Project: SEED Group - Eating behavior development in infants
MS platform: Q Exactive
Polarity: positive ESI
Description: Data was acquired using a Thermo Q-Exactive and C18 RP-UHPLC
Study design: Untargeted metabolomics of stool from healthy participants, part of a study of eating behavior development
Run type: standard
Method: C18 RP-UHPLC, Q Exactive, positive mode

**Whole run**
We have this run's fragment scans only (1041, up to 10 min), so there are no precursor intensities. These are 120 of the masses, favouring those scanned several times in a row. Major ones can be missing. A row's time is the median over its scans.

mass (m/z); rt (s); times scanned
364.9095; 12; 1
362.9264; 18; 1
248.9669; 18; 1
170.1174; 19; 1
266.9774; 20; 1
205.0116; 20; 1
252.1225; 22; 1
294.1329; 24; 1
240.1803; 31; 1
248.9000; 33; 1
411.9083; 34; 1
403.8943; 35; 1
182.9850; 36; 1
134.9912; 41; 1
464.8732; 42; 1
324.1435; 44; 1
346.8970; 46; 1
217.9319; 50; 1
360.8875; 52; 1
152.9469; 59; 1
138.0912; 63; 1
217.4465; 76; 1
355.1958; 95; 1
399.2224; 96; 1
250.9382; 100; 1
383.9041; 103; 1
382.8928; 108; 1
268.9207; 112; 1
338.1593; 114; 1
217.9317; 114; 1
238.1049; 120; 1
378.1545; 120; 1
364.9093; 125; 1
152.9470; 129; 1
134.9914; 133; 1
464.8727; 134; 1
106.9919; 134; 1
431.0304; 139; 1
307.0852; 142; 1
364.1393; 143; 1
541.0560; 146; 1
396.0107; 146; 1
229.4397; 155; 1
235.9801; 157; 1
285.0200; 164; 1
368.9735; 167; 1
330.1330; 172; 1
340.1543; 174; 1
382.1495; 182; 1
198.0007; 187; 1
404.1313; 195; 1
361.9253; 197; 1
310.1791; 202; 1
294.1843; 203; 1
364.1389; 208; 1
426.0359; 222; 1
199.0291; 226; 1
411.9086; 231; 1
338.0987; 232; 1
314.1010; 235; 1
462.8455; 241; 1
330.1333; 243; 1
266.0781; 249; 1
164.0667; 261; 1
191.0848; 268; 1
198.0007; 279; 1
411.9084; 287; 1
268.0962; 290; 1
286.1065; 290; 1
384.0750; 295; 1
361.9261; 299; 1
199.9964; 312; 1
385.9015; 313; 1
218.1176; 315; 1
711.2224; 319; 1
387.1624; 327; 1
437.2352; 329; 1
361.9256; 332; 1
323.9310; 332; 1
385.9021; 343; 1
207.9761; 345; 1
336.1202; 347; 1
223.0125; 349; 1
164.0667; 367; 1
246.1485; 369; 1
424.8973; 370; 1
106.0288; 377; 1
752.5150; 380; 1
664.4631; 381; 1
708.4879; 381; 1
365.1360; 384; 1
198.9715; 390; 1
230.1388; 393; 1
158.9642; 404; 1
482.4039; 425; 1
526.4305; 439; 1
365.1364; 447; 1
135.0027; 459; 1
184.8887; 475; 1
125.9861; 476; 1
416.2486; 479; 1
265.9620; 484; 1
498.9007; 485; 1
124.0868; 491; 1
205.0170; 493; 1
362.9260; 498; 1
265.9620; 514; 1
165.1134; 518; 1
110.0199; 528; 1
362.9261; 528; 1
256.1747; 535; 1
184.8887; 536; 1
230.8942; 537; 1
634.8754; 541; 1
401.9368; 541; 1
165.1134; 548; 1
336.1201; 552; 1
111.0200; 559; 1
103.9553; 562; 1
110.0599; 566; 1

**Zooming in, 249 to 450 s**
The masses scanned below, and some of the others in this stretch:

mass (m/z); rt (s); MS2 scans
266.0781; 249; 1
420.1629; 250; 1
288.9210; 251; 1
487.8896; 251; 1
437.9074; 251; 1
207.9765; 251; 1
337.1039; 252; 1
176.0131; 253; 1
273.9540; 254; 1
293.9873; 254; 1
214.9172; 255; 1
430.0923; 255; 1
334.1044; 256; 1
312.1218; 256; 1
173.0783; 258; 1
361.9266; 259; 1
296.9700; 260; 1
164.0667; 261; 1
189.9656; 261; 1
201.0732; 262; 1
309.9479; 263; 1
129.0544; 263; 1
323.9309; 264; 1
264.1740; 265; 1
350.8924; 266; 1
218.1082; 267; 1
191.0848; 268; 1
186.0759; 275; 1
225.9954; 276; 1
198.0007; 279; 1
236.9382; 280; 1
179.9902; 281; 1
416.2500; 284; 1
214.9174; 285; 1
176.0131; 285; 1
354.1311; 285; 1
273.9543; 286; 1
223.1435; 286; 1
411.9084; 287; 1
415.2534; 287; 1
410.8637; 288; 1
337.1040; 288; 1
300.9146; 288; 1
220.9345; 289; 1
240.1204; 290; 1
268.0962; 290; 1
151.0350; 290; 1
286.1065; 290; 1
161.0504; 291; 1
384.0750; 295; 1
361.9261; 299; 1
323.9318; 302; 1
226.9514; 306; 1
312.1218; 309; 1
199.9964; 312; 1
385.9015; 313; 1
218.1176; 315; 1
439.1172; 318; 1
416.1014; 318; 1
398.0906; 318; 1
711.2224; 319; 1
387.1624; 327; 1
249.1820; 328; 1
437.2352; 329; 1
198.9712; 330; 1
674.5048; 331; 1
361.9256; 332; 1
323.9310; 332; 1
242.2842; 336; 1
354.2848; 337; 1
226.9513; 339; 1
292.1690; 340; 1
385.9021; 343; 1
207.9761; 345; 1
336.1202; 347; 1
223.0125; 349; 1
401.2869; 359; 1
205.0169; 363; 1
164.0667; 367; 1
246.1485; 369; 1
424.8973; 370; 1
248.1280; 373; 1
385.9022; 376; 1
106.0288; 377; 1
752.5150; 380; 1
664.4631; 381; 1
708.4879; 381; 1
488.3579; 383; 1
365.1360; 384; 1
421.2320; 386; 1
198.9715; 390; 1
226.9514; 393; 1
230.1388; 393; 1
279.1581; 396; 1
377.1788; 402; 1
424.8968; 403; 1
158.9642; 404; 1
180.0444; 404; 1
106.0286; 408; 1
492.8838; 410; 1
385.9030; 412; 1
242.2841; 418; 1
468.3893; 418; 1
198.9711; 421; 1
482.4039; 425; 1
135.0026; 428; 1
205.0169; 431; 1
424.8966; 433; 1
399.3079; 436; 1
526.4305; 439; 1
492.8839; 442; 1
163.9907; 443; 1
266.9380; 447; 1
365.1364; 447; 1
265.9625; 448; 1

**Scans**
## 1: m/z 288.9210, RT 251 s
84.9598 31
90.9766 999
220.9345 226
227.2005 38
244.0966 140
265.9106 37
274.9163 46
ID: Likely inorganic or metal-containing ion. Confidence 0.80.

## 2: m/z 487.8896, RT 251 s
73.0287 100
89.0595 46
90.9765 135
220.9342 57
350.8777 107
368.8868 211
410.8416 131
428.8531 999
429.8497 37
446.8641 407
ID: Likely inorganic or metal-containing ion. Confidence 0.80.

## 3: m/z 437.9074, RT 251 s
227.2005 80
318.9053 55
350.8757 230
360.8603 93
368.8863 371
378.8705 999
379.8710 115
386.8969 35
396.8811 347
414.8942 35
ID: Likely inorganic or metal-containing ion. Confidence 0.80.

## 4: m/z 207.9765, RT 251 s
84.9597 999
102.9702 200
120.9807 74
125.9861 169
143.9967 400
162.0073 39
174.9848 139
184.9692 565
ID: Likely inorganic or metal-containing ion. Confidence 0.80.

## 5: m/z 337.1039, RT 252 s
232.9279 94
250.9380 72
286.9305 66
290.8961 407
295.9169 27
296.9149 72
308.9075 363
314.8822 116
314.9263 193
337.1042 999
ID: Ion formula probably C18H18NaO5+. Another ion of the same compound would help confirm this. Much of the strong signal is not assigned to this ion.

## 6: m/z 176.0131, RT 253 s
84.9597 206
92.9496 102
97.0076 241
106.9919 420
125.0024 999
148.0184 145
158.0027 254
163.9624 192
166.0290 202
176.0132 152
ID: Probably not a sample metabolite as such: calcium adduct ion, CaC6H6N3O+. Confidence 0.83.

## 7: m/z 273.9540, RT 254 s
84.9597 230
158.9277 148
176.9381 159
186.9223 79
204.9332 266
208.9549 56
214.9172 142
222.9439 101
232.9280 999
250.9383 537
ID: Likely inorganic or metal-containing ion. Confidence 0.80.

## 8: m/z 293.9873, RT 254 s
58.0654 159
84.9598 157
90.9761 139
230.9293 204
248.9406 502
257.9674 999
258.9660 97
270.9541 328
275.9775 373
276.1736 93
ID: Likely inorganic or metal-containing ion. Confidence 0.80.

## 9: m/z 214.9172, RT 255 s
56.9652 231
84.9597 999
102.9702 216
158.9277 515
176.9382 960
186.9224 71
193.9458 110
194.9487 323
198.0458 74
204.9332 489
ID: Likely inorganic or metal-containing ion. Confidence 0.80.

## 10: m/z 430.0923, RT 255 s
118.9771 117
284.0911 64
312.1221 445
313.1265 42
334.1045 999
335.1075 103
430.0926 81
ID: Ion formula probably C19H21NNaO7S+. Confidence 0.61.
Annotated peaks:
430.0926 = C19H21NNaO7S+ (precursor)
334.1045 = C18H17NNaO4+ loss of CH4O3S
118.9771 = CH4NaO3S+

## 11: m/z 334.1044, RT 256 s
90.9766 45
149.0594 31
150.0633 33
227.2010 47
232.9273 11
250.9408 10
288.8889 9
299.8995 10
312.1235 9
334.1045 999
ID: Ion formula C18H17NNaO4+; adduct and structure open. Another ion of the same compound would help confirm this.

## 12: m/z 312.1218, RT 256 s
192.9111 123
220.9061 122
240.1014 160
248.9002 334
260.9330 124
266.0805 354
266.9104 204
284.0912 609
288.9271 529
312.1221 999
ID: Ion formula C18H18NO4+; adduct and structure open.

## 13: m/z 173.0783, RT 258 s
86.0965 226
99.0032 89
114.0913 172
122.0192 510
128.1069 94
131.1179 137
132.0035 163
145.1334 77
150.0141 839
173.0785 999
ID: No formula scored well. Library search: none.

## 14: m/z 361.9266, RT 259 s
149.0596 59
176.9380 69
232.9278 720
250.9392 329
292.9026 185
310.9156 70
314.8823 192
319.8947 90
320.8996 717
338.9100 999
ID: Likely inorganic or metal-containing ion. Confidence 0.80.

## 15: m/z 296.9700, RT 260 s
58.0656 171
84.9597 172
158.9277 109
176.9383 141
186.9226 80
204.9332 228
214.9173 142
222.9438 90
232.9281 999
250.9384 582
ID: Likely inorganic or metal-containing ion. Confidence 0.80.

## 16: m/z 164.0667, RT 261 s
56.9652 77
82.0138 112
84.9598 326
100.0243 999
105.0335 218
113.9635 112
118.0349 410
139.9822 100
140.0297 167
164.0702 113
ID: No formula scored well. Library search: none.

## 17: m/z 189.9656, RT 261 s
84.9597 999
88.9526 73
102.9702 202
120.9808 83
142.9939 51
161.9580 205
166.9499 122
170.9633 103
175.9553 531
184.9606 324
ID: Likely inorganic or metal-containing ion. Confidence 0.80.

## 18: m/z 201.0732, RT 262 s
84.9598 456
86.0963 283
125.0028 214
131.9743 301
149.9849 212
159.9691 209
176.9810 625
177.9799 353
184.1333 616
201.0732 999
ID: No formula scored well. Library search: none.

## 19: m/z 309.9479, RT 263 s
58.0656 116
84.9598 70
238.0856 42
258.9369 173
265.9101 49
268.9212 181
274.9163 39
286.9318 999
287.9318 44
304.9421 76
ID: Likely inorganic or metal-containing ion. Confidence 0.80.

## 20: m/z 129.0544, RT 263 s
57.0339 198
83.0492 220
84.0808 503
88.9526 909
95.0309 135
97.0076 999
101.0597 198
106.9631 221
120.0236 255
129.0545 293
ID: Mass differences fit CO to 101.0597, CH2O2 to 83.0492. By mass alone: 101.0597 C5H9O2+, 83.0492 C5H7O+, 57.0339 C3H5O+. No formula scored well. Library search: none.

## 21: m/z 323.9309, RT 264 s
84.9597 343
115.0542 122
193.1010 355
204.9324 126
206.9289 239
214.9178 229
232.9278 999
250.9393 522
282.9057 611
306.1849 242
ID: Likely inorganic or metal-containing ion. Confidence 0.80.

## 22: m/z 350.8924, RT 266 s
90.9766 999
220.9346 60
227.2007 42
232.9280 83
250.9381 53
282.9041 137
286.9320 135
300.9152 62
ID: Likely inorganic or metal-containing ion. Confidence 0.80.

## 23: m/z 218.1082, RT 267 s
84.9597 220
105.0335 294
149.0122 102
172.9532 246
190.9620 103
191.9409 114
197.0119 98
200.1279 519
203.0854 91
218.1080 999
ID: No formula scored well. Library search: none.

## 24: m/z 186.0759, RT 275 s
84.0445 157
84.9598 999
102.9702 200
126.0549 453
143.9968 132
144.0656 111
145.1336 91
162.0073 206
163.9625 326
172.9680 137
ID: Ion formula C8H12NO4+; adduct and structure open. This scan alone may not settle the call. Much of the strong signal is not assigned to this ion.

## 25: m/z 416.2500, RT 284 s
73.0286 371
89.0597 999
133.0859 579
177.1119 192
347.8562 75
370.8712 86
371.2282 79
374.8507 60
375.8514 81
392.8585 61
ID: Likely formula C17H34O10 ([M+NH4]+, ion C17H38NO10+). Confidence 0.88. Class: Carboxylic acids and derivatives.
Annotated peaks:
371.2282 = C16H35O9+ loss of CH3NO
177.1119 = C8H17O4+
133.0859 = C6H13O3+
89.0597 = C4H9O2+
73.0286 = C3H5O2+
Candidates for C17H34O10 [M+NH4]+, with the chance of each:
O=COCCOCCOCCOCCOCCOCCOCCOCCO (in silico), p=0.21
other, p=0.79

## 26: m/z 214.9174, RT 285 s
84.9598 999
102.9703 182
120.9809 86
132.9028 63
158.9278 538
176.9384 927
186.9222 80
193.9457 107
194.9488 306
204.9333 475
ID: Likely inorganic or metal-containing ion. Confidence 0.80.

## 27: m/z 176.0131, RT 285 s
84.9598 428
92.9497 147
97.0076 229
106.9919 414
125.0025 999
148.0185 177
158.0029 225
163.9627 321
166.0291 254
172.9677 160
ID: Probably not a sample metabolite as such: calcium adduct ion, CaC6H6N3O+. Confidence 0.83.

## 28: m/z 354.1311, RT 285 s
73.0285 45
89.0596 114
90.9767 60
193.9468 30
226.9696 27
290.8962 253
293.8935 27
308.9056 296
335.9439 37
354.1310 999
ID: By mass alone: 89.0596 C4H9O2+, 73.0285 C3H5O2+. Possible markers: 89.0596 (polyethylene glycol unit). No formula scored well. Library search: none.

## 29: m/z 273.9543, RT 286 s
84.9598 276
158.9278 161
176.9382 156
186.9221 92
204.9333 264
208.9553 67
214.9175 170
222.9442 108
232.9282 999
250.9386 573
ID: Likely inorganic or metal-containing ion. Confidence 0.80.

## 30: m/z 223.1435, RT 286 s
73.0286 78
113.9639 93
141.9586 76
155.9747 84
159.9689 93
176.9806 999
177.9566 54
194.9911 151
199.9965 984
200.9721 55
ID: By mass alone: 73.0286 C3H5O2+. No formula scored well. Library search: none.

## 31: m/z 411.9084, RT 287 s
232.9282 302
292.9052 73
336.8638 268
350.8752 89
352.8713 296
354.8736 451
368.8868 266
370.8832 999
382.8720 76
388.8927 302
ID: Likely inorganic or metal-containing ion. Confidence 0.80.

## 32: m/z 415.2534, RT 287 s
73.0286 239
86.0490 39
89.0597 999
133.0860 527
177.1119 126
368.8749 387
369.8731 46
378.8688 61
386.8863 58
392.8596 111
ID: [M+H]+ of C18H38O10; best candidate, uncertain: Nonaethylene glycol, OCCOCCOCCOCCOCCOCCOCCOCCOCCO. Confidence 0.59. Class: Organooxygen compounds.
Annotated peaks:
177.1119 = C8H17O4+
133.0860 = C6H13O3+
89.0597 = C4H9O2+
73.0286 = C3H5O2+
Candidates for C18H38O10 [M+H]+, with the chance of each:
Nonaethylene glycol, OCCOCCOCCOCCOCCOCCOCCOCCOCCO, p=0.59
other, p=0.41

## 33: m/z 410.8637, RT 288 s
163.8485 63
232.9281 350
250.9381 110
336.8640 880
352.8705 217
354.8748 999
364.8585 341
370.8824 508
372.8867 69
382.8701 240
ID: Likely inorganic or metal-containing ion. Confidence 0.80.

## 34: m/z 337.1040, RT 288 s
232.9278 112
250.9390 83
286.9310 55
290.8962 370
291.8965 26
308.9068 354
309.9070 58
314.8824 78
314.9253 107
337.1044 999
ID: Ion formula probably C18H18NaO5+. Another ion of the same compound would help confirm this.

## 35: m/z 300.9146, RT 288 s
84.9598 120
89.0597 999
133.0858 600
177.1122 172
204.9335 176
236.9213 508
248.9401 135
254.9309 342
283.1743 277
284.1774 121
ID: Likely inorganic or metal-containing ion. Confidence 0.80.

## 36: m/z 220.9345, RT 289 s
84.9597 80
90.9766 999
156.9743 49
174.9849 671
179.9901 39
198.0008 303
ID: Likely inorganic or metal-containing ion. Confidence 0.80.

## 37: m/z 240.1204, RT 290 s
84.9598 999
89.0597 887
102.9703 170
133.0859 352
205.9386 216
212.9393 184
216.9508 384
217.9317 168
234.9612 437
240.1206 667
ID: Ion formula probably C10H19NNaO4+. Another ion of the same compound would help confirm this. Much of the strong signal is not assigned to this ion.

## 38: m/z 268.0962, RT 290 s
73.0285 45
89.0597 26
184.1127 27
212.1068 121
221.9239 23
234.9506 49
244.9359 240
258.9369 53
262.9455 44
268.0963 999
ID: Ion formula C16H14NO3+; adduct and structure open.

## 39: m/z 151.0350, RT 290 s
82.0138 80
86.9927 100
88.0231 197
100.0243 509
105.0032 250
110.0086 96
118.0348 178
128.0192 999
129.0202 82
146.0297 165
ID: Probably not a sample metabolite as such: magnesium adduct ion, MgC5H7N2O2+. Confidence 0.79.

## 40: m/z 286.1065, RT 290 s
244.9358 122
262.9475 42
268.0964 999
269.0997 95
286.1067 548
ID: [M+H]+ of C16H15NO4, probably Coumarin 343, O=C(O)c1cc2cc3c4c(c2oc1=O)CCCN4CCC3. Confidence 0.75. Class: Coumarins and derivatives.
Annotated peaks:
286.1067 = C16H16NO4+ (precursor)
268.0964 = C16H14NO3+ loss of H2O
Candidates for C16H15NO4 [M+H]+, with the chance of each:
Coumarin 343, O=C(O)c1cc2cc3c4c(c2oc1=O)CCCN4CCC3, p=0.75
other, p=0.25

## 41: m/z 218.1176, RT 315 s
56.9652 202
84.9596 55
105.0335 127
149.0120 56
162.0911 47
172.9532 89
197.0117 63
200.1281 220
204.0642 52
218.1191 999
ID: No formula scored well. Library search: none.

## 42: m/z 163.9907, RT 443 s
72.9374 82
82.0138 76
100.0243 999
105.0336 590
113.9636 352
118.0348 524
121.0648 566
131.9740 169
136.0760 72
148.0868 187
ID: Probably not a sample metabolite as such: iron adduct ion, FeC5H6N3+. This scan alone may not settle the call. Confidence 0.86.

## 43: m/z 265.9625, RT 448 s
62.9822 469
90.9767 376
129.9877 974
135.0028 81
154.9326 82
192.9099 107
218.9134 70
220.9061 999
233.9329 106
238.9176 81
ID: Likely inorganic or metal-containing ion. Confidence 0.80.

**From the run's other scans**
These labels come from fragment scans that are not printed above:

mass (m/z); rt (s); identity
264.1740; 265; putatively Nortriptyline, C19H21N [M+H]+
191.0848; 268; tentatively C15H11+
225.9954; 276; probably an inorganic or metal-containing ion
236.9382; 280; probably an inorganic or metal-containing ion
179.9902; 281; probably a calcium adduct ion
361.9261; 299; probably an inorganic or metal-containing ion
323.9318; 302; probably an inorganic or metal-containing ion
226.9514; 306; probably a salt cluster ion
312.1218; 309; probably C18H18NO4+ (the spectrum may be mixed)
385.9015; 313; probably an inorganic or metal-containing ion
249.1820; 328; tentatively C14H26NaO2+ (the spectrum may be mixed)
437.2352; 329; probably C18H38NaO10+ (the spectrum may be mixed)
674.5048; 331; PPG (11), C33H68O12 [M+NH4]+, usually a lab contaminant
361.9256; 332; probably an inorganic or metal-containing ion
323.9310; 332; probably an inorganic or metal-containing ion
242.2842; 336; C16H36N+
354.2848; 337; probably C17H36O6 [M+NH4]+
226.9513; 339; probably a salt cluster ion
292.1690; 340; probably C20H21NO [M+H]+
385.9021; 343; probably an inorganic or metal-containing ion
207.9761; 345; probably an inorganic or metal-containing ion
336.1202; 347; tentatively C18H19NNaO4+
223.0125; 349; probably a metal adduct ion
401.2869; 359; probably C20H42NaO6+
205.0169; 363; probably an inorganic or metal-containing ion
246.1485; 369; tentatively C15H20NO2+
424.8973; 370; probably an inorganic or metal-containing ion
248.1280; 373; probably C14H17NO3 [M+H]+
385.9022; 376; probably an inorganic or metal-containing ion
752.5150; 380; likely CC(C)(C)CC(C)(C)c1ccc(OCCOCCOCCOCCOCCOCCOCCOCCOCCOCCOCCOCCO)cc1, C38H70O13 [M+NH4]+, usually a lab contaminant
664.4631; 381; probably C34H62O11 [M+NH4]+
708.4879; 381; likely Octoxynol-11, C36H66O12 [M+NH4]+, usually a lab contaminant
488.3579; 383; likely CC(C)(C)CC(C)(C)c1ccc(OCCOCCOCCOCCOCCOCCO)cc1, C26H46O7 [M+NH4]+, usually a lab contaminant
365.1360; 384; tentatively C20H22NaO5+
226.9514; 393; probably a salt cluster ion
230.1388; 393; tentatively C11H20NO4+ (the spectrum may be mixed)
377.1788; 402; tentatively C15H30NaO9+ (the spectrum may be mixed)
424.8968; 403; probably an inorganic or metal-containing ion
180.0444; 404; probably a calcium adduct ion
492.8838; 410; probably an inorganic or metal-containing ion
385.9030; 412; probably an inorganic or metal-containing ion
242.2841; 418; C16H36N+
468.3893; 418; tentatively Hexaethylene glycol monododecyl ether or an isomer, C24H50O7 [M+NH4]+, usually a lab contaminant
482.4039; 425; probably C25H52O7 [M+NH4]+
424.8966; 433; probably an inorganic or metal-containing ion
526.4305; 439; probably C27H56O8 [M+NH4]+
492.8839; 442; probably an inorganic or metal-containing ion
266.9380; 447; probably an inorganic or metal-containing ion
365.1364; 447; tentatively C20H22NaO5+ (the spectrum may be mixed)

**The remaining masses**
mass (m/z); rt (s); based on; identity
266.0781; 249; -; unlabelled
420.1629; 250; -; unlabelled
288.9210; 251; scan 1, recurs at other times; probably an inorganic or metal-containing ion (perhaps background, or a peak's tail)
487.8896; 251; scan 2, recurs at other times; probably an inorganic or metal-containing ion (perhaps background, or a peak's tail)
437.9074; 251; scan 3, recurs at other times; probably an inorganic or metal-containing ion (perhaps background, or a peak's tail)
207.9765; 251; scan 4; probably an inorganic or metal-containing ion
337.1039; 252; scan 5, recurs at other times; tentatively C18H18NaO5+ (the spectrum may be mixed) (perhaps background, or a peak's tail)
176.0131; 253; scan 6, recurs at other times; probably a calcium adduct ion (perhaps background, or a peak's tail)
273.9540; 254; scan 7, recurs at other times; probably an inorganic or metal-containing ion (perhaps background, or a peak's tail)
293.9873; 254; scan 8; probably an inorganic or metal-containing ion
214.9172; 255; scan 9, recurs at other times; probably an inorganic or metal-containing ion (perhaps background, or a peak's tail)
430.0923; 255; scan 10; tentatively C19H21NNaO7S+
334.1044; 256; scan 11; probably C18H17NNaO4+
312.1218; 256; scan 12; probably C18H18NO4+
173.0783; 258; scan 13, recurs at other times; unlabelled (perhaps background, or a peak's tail)
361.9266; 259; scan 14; probably an inorganic or metal-containing ion
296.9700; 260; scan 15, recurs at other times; probably an inorganic or metal-containing ion (perhaps background, or a peak's tail)
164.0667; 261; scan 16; unlabelled
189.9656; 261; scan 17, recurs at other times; probably an inorganic or metal-containing ion (perhaps background, or a peak's tail)
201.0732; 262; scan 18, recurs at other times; unlabelled (perhaps background, or a peak's tail)
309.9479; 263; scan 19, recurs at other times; probably an inorganic or metal-containing ion (perhaps background, or a peak's tail)
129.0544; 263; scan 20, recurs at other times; unlabelled (perhaps background, or a peak's tail)
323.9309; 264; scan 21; probably an inorganic or metal-containing ion
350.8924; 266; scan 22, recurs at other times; probably an inorganic or metal-containing ion (perhaps background, or a peak's tail)
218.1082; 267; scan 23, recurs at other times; unlabelled (perhaps background, or a peak's tail)
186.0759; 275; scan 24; probably C8H12NO4+ (the spectrum may be mixed)
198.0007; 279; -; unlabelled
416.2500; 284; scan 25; probably C17H34O10 [M+NH4]+
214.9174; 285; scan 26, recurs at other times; probably an inorganic or metal-containing ion (perhaps background, or a peak's tail)
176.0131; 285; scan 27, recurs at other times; probably a calcium adduct ion (perhaps background, or a peak's tail)
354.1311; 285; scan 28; unlabelled
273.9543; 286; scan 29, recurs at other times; probably an inorganic or metal-containing ion (perhaps background, or a peak's tail)
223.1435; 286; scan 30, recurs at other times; unlabelled (perhaps background, or a peak's tail)
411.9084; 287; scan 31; probably an inorganic or metal-containing ion
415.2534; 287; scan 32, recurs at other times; tentatively Nonaethylene glycol, C18H38O10 [M+H]+, usually a lab contaminant (perhaps background, or a peak's tail)
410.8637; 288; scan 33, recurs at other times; probably an inorganic or metal-containing ion (perhaps background, or a peak's tail)
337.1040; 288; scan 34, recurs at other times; tentatively C18H18NaO5+ (perhaps background, or a peak's tail)
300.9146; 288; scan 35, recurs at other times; probably an inorganic or metal-containing ion (perhaps background, or a peak's tail)
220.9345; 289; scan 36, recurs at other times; probably an inorganic or metal-containing ion (perhaps background, or a peak's tail)
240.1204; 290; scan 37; tentatively C10H19NNaO4+ (the spectrum may be mixed)
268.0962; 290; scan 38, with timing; probably [M+H-H2O]+ of the molecule that gives 286.1065 (likely Coumarin 343), usually a lab contaminant
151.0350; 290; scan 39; probably a magnesium adduct ion
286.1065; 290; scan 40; likely Coumarin 343, C16H15NO4 [M+H]+, usually a lab contaminant
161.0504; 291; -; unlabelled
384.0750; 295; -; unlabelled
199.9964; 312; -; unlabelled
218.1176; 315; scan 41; unlabelled
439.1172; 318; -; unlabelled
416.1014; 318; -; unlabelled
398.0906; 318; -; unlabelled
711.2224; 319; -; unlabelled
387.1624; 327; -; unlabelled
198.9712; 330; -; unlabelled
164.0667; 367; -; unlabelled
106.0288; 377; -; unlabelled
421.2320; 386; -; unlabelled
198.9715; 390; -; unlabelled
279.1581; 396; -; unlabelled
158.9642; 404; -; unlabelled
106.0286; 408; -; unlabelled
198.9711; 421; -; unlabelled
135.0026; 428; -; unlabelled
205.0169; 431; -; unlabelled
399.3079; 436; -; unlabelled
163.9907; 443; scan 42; probably an iron adduct ion
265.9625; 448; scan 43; probably an inorganic or metal-containing ion

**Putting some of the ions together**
- At 290 s, 2 masses probably come from one molecule, likely Coumarin 343 (C16H15NO4), usually a lab contaminant: 286.1065 [M+H]+ and 268.0962 [M+H-H2O]+.